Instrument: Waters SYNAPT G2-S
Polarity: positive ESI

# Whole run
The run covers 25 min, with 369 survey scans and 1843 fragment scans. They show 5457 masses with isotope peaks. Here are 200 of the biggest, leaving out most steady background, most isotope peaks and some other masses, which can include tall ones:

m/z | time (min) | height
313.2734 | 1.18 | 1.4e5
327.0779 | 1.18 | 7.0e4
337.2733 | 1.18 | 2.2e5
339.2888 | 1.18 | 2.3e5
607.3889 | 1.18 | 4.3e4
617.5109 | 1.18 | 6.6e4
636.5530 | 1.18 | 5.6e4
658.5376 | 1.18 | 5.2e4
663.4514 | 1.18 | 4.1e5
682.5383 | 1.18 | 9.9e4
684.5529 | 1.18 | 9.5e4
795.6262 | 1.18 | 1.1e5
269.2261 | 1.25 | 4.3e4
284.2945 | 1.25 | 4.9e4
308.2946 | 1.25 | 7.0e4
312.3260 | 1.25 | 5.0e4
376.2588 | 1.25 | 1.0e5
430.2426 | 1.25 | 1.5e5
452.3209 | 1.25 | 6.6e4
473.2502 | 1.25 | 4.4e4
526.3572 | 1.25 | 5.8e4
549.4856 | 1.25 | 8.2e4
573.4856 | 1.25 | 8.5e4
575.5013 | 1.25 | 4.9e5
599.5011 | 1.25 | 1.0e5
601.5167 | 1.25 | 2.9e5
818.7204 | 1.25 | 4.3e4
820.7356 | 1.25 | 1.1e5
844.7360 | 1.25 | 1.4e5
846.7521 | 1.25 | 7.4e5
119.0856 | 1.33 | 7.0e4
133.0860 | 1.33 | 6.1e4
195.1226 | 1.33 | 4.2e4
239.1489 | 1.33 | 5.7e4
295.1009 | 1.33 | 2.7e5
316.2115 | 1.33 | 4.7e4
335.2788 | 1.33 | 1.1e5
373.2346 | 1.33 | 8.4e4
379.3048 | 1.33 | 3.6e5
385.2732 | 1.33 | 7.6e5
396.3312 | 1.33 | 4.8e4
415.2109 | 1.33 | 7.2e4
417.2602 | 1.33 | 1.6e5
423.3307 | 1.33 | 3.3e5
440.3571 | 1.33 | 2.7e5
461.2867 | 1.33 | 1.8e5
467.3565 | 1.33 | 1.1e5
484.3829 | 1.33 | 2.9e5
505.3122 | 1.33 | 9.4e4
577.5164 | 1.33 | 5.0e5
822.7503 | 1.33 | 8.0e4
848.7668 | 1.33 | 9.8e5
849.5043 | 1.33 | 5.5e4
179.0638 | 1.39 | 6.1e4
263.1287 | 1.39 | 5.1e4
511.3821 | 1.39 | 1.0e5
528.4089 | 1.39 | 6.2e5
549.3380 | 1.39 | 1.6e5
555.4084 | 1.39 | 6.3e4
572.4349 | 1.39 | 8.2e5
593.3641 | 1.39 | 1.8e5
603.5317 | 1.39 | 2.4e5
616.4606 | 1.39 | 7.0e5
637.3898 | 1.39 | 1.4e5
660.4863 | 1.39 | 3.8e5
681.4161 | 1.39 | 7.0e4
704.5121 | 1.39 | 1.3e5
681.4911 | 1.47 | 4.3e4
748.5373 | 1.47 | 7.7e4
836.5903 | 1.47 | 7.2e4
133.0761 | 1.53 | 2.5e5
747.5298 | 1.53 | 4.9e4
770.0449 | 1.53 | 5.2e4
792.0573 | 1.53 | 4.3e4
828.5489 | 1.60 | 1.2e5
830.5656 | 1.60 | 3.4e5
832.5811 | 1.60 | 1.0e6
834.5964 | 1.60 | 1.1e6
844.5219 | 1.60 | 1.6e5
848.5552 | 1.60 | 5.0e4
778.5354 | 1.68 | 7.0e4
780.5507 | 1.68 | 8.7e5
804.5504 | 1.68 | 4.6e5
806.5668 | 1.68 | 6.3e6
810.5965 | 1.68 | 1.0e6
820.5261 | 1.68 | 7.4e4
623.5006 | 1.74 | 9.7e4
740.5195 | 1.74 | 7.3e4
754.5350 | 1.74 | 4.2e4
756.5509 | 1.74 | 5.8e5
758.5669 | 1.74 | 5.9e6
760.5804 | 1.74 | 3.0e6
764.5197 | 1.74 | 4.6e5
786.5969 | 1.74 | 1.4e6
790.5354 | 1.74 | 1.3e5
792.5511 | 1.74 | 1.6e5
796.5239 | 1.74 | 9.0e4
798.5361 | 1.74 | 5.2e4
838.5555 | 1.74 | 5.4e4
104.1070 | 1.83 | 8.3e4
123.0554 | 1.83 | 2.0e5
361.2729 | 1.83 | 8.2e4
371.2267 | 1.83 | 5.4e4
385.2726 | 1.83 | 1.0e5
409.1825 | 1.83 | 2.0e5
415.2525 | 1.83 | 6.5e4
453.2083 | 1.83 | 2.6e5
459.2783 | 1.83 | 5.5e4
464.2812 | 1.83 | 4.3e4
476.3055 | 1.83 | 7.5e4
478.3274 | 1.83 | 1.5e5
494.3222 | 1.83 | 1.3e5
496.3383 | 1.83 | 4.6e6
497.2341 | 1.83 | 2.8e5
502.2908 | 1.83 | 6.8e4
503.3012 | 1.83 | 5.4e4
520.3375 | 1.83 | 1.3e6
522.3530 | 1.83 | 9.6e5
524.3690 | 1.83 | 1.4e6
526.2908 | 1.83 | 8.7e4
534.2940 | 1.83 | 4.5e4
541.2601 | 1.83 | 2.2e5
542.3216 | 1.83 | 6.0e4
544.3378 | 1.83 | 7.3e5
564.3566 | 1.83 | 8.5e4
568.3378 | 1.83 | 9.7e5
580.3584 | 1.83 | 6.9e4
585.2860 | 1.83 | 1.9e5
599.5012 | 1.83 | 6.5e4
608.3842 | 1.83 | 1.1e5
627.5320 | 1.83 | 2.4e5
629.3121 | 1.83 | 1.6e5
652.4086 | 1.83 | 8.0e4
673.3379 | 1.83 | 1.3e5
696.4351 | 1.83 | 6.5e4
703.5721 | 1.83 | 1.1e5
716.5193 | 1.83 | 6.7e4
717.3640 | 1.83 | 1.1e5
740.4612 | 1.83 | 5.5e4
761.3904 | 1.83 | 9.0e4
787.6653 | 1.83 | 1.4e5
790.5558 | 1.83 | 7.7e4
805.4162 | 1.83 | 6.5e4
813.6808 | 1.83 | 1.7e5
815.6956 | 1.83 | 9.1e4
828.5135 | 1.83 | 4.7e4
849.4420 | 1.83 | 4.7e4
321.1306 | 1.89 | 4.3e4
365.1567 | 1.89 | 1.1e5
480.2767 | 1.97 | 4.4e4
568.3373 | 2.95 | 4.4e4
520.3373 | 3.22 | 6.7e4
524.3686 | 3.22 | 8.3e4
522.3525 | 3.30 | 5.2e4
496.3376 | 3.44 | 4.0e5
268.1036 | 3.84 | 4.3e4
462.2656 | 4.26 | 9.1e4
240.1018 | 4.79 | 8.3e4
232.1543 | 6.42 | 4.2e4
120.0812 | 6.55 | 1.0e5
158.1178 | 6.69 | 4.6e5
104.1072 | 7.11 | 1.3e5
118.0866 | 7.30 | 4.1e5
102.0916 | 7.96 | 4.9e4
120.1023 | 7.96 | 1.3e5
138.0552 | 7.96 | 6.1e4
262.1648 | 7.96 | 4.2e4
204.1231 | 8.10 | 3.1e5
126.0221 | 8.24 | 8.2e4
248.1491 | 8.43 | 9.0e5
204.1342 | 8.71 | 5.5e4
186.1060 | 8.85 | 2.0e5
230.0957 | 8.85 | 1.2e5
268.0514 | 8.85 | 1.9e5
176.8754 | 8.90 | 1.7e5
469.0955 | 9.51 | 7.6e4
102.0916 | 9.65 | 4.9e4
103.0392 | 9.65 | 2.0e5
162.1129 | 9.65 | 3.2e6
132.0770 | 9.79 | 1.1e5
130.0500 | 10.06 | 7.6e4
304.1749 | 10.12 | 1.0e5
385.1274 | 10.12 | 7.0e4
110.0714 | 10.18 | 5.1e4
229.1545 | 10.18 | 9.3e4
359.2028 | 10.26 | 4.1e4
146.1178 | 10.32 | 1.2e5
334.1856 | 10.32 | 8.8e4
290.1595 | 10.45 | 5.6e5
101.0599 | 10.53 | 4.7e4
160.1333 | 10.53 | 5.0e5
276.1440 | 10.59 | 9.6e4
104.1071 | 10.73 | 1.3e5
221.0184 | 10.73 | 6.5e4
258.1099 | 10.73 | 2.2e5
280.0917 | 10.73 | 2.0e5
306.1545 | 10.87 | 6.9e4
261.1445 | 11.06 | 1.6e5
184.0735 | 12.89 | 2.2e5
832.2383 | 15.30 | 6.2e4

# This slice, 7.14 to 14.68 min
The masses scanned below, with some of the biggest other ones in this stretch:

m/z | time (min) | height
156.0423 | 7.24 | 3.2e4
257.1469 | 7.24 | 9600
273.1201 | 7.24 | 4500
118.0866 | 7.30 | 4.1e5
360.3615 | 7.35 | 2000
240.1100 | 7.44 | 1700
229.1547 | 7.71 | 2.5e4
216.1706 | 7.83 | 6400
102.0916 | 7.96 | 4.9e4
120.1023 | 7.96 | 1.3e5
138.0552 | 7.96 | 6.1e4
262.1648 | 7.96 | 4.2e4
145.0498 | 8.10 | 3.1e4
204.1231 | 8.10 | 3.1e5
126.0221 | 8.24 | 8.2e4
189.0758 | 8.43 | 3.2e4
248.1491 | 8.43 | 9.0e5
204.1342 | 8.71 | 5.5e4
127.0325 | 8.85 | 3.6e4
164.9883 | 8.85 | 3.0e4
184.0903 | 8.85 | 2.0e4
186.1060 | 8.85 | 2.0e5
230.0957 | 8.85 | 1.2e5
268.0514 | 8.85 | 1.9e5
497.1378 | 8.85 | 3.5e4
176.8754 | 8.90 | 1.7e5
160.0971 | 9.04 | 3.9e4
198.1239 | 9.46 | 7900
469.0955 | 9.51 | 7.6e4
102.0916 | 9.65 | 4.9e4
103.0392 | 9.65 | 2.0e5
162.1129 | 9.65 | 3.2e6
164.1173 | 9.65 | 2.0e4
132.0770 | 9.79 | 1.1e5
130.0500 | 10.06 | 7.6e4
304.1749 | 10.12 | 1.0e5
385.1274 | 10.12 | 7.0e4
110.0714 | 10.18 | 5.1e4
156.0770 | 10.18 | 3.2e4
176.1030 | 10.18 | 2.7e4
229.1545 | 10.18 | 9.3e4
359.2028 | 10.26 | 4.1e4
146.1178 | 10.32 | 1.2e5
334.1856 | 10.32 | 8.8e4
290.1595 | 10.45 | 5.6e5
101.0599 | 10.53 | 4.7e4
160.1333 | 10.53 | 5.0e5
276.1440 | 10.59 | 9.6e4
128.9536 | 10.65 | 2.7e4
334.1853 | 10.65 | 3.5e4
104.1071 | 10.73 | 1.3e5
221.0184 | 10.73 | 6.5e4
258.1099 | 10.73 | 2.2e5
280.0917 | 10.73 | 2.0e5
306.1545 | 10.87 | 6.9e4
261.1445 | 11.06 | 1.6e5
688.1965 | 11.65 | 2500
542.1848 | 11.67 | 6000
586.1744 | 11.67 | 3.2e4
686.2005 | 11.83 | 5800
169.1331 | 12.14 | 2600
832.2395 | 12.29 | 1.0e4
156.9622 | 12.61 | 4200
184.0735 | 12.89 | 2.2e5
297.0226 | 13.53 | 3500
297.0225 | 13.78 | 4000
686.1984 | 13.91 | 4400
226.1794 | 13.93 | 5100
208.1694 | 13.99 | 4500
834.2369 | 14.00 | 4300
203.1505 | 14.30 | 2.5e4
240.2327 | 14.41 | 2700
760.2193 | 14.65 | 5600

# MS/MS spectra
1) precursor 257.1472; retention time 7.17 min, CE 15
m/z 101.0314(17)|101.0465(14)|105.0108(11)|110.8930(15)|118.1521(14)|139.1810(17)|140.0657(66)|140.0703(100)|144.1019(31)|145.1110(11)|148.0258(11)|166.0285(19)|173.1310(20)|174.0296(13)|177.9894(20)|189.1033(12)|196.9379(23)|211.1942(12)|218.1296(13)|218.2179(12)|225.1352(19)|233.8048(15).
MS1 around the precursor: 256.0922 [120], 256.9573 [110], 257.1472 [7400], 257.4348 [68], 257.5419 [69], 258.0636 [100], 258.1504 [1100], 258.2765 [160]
Best ion formula, uncertain: C10H22N2NaO4+. This ion alone may not settle the call. Some main peaks are unassigned, so the spectrum may be mixed.

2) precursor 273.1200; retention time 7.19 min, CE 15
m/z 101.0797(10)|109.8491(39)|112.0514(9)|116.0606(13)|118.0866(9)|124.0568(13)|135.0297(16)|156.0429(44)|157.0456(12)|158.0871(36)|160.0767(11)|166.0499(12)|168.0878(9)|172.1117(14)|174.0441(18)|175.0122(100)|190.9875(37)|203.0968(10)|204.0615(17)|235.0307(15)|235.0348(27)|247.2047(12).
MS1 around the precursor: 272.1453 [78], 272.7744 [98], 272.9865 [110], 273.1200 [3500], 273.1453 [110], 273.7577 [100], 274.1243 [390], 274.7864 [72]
Best ion formula, uncertain: C10H22KN2O4+. This ion alone may not settle the call.

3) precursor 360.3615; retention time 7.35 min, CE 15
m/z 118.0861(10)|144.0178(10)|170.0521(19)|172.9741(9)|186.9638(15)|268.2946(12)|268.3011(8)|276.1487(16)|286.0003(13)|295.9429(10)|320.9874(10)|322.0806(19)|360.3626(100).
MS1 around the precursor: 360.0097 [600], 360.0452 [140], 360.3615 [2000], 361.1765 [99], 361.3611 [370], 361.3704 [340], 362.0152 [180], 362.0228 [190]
Best ion formula, uncertain: C25H46N+. A better scan would help confirm this.

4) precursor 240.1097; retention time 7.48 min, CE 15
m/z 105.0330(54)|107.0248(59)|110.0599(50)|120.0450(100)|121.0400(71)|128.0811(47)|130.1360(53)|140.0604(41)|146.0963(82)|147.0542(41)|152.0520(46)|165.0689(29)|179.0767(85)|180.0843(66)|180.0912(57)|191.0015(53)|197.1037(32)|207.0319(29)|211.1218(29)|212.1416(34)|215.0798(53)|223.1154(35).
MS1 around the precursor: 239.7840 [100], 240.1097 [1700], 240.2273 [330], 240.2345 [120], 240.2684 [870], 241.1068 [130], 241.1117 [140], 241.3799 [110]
By mass alone: 146.0963 C10H12N+, 110.0599 C6H8NO+. The spectrum may be mixed.

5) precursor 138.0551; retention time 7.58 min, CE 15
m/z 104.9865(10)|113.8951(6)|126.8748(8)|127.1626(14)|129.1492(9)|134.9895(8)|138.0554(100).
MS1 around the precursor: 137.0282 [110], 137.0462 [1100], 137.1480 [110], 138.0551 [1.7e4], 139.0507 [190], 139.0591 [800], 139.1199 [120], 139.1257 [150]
Best ion formula, uncertain: C7H8NO2+. A better scan would help confirm this.

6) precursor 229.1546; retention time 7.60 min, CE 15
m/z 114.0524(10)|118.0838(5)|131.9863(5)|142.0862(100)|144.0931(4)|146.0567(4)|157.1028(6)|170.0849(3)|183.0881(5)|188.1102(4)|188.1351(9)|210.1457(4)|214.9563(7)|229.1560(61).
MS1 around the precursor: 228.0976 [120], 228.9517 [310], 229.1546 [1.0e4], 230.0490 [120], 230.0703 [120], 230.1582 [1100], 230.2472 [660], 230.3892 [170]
Tentatively Tmap, CC(C(=O)N1CCCC1C(=O)[O-])[N+](C)(C)C (C11H21N2O3, [M]+). A better scan would help confirm this.
Peak assignments:
m/z 142.0862 C7H12NO2+
m/z 229.1560 precursor
Ranked candidates for C11H20N2O3 [M]+:
Tmap, CC(C(=O)N1CCCC1C(=O)[O-])[N+](C)(C)C: 0.63
not listed: 0.37

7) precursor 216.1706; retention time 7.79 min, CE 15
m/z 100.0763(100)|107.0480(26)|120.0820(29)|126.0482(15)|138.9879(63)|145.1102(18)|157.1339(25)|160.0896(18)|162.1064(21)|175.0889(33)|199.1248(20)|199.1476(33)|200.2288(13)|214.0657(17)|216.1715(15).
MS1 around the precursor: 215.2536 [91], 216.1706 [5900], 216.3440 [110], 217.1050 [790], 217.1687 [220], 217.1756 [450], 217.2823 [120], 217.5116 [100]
Best ion formula, uncertain: C10H22N3O2+. A better scan would help confirm this.

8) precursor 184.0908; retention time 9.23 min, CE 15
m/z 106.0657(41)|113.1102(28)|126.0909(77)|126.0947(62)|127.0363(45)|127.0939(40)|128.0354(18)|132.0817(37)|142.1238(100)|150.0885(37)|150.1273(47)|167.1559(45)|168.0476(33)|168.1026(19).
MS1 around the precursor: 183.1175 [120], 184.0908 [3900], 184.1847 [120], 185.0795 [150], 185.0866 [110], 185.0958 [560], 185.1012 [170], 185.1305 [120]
By mass alone: 106.0657 C7H8N+.

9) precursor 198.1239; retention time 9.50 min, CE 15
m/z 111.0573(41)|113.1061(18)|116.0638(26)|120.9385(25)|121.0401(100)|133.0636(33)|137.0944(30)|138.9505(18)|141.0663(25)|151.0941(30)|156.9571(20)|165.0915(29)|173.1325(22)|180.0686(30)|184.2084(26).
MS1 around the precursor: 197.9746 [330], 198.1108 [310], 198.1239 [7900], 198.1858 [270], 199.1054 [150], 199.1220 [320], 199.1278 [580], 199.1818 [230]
By mass alone: 141.0663 C6H9N2O2+.

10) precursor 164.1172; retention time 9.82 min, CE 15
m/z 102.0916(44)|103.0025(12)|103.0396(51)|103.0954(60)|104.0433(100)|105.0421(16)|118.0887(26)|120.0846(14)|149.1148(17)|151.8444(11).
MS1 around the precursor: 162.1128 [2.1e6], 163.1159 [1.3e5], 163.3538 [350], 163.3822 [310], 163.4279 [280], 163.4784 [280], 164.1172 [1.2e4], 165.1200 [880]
By mass alone: 102.0916 C5H12NO+.

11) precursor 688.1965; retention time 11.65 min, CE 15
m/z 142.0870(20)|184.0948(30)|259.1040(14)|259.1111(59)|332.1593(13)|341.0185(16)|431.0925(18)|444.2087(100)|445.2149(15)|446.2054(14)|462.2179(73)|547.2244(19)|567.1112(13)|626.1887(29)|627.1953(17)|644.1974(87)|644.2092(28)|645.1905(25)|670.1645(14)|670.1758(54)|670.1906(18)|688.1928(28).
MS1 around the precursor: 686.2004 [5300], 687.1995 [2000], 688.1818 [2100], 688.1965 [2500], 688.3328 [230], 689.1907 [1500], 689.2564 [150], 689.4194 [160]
By mass alone: 142.0870 C7H12NO2+. The spectrum may be mixed.

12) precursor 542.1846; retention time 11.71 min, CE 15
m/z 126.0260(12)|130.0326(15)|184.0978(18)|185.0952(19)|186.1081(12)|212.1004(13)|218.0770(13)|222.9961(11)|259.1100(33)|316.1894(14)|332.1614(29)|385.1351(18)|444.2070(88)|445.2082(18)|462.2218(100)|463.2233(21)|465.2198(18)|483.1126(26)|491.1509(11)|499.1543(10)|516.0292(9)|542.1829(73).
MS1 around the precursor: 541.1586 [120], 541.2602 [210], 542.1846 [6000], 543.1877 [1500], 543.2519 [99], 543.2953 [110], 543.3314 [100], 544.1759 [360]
Losses from the precursor: C3H9N to 483.1126, HPO3 to 462.2218.

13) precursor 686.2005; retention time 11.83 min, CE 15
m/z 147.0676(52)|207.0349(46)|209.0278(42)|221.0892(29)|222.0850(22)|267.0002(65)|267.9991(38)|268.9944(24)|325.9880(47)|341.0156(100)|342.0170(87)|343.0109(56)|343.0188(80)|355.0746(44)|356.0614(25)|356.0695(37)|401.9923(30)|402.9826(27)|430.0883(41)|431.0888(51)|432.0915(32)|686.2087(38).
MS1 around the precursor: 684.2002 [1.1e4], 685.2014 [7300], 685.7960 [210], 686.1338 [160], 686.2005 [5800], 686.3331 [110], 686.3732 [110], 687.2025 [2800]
Likely siloxane background ion. A better scan would help confirm this.

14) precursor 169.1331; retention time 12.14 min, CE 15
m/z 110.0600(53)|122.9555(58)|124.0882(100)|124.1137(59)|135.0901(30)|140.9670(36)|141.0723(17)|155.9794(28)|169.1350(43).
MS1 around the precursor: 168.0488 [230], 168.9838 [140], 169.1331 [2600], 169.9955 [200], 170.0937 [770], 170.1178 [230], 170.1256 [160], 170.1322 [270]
Best ion formula, uncertain: C9H17N2O+. Some main peaks are unassigned, so the spectrum may be mixed.

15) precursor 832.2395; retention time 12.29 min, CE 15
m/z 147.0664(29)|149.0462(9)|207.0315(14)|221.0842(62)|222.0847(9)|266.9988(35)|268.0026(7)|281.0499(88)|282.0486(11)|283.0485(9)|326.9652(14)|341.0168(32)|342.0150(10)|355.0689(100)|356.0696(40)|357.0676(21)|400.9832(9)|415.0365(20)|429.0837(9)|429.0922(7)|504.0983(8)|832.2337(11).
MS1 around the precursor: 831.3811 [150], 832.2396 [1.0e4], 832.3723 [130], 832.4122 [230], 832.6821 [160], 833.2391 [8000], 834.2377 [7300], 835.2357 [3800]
By mass alone: 149.0462 C6H5N4O+, 147.0664 C7H7N4+.

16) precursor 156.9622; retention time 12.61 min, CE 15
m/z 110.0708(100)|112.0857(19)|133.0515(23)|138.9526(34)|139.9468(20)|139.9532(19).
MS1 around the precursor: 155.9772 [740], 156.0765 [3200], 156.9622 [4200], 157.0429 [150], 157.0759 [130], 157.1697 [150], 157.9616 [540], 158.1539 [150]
Losses from the precursor: H2O to 138.9526.

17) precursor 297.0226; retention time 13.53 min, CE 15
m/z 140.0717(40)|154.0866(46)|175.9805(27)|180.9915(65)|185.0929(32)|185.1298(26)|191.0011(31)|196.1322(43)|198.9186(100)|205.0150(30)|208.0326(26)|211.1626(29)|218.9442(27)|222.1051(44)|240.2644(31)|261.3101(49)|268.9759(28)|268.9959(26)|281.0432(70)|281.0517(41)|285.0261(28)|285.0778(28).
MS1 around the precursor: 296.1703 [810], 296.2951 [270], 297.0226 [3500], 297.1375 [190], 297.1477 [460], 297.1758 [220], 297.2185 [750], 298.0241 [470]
Unassigned.

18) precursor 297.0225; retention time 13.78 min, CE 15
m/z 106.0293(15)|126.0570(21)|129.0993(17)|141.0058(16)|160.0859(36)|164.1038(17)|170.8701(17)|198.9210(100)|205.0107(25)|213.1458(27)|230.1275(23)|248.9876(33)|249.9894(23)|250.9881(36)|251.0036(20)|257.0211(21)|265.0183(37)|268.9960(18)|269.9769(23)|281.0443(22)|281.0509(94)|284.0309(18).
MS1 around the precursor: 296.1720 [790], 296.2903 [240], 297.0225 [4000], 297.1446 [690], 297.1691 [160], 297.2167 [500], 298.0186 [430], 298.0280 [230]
Not annotated.

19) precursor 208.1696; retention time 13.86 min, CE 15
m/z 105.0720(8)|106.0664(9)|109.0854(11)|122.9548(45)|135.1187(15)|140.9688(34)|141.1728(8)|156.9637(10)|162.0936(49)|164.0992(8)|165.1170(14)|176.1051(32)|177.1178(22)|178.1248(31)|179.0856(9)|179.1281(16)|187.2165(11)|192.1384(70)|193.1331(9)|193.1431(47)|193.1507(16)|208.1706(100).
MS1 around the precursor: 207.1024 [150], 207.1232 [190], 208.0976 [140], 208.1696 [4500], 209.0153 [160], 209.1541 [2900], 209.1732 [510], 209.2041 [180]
Best ion formula, uncertain: C13H22NO+. A better scan would help confirm this. Some main peaks are unassigned, so the spectrum may be mixed.

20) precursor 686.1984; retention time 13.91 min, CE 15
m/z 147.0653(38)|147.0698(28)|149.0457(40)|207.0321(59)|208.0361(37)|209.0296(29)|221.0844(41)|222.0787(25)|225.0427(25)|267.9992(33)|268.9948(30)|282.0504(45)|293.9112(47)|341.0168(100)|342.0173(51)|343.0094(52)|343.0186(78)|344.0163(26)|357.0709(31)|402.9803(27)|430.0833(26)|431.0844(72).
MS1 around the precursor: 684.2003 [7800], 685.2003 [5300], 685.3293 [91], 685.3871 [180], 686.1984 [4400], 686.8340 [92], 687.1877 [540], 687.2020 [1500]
By mass alone: 149.0457 C6H5N4O+, 147.0653 C6H11O4+.

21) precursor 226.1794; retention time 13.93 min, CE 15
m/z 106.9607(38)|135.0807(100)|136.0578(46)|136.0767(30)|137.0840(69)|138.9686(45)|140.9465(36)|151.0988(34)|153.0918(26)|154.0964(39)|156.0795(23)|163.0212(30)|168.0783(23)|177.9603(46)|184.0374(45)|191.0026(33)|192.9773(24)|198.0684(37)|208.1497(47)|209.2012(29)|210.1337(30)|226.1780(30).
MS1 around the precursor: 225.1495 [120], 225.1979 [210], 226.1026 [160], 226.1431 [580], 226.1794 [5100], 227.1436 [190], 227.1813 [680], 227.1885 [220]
Best ion formula, uncertain: C13H24NO2+. Some main peaks are unassigned, so the spectrum may be mixed.

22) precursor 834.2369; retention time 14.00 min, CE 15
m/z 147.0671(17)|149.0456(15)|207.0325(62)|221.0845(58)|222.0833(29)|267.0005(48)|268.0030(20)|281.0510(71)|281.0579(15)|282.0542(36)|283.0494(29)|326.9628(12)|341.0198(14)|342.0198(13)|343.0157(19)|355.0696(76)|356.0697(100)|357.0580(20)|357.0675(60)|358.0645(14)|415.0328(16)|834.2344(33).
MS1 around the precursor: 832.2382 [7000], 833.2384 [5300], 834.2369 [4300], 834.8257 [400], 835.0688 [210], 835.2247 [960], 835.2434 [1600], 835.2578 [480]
By mass alone: 149.0456 C6H5N4O+, 147.0671 C7H7N4+.

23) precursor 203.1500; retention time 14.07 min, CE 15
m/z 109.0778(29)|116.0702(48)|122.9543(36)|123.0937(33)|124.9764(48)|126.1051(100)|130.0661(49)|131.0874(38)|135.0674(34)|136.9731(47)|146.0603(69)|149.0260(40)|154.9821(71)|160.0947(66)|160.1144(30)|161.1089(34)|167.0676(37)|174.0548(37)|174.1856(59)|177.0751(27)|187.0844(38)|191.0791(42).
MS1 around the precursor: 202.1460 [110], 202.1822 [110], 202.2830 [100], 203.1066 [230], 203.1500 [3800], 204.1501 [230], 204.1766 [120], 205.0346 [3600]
By mass alone: 116.0702 C5H10NO2+.

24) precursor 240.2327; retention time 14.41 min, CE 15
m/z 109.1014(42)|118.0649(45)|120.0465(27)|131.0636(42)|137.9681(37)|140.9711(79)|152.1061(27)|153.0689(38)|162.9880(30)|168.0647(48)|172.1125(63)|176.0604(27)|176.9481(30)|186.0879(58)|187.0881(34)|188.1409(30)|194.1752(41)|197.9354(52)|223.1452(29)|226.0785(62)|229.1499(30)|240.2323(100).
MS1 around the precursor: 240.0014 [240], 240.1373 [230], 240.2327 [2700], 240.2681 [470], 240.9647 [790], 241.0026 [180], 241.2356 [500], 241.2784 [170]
By mass alone: 109.1014 C8H13+. The spectrum may be mixed.

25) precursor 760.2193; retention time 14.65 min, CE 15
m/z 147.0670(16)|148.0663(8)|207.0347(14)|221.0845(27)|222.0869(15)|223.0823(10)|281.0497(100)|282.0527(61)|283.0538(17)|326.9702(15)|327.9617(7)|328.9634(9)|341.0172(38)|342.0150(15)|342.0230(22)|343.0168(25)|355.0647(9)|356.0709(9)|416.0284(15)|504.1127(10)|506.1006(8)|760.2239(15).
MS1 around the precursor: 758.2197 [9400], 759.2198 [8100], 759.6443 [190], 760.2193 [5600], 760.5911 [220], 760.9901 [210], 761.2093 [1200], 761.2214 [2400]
Likely siloxane background ion.

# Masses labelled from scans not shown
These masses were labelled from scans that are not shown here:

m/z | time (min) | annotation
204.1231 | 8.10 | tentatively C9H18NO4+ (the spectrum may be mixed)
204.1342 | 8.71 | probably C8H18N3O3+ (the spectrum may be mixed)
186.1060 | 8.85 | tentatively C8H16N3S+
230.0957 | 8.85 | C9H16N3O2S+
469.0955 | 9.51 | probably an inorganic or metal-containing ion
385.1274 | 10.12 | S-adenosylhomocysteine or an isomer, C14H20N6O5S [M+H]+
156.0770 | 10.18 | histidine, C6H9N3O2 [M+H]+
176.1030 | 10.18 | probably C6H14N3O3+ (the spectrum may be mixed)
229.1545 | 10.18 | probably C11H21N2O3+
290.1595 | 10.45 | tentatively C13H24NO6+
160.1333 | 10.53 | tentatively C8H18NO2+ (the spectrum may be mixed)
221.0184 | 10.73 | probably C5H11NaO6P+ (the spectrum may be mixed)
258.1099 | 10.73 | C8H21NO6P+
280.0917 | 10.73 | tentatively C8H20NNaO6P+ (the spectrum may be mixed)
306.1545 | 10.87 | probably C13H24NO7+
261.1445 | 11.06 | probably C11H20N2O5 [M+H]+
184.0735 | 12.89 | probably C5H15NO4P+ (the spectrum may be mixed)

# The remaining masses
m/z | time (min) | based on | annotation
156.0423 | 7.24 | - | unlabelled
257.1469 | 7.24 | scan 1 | tentatively C10H22N2NaO4+ (the spectrum may be mixed)
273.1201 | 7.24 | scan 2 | tentatively C10H22KN2O4+
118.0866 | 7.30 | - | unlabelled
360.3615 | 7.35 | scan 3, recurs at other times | tentatively C25H46N+ (perhaps background, or a peak's tail)
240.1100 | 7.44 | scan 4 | unlabelled
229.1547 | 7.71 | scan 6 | tentatively Tmap, C11H21N2O3 [M]+
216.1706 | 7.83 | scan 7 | tentatively C10H22N3O2+
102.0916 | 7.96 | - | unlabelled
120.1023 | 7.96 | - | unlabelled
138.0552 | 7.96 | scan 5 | tentatively C7H8NO2+
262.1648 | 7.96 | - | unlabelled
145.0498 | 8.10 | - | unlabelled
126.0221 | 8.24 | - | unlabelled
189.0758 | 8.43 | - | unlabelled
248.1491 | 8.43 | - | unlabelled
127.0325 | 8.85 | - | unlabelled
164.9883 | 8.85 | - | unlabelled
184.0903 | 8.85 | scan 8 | unlabelled
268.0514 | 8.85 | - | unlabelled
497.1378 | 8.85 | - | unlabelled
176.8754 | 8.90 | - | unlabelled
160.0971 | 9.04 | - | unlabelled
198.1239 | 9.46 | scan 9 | unlabelled
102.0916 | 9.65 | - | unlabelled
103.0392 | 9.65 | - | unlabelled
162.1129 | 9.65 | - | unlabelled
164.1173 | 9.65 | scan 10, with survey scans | probably an isotope peak of 162.1129
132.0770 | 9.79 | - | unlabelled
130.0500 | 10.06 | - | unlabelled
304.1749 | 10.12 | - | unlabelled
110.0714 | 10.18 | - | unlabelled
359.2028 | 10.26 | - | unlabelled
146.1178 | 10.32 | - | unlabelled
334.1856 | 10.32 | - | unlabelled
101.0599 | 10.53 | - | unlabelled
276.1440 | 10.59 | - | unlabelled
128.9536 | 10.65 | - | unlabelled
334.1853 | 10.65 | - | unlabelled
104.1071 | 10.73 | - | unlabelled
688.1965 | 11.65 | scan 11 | unlabelled
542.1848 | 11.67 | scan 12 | unlabelled
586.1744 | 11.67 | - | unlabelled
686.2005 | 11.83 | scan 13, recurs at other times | probably a siloxane background ion (perhaps background, or a peak's tail)
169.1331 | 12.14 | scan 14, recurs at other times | tentatively C9H17N2O+ (the spectrum may be mixed) (perhaps background, or a peak's tail)
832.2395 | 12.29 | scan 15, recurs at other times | unlabelled (perhaps background, or a peak's tail)
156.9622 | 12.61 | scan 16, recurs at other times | unlabelled (perhaps background, or a peak's tail)
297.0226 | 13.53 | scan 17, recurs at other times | unlabelled (perhaps background, or a peak's tail)
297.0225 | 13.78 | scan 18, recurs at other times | unlabelled (perhaps background, or a peak's tail)
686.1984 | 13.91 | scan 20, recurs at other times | unlabelled (perhaps background, or a peak's tail)
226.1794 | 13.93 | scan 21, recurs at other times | tentatively C13H24NO2+ (the spectrum may be mixed) (perhaps background, or a peak's tail)
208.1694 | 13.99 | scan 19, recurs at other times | tentatively C13H22NO+ (the spectrum may be mixed) (perhaps background, or a peak's tail)
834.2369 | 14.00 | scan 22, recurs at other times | unlabelled (perhaps background, or a peak's tail)
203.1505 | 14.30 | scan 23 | unlabelled
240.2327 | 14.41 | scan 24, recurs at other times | unlabelled (perhaps background, or a peak's tail)
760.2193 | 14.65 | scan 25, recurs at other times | probably a siloxane background ion (perhaps background, or a peak's tail)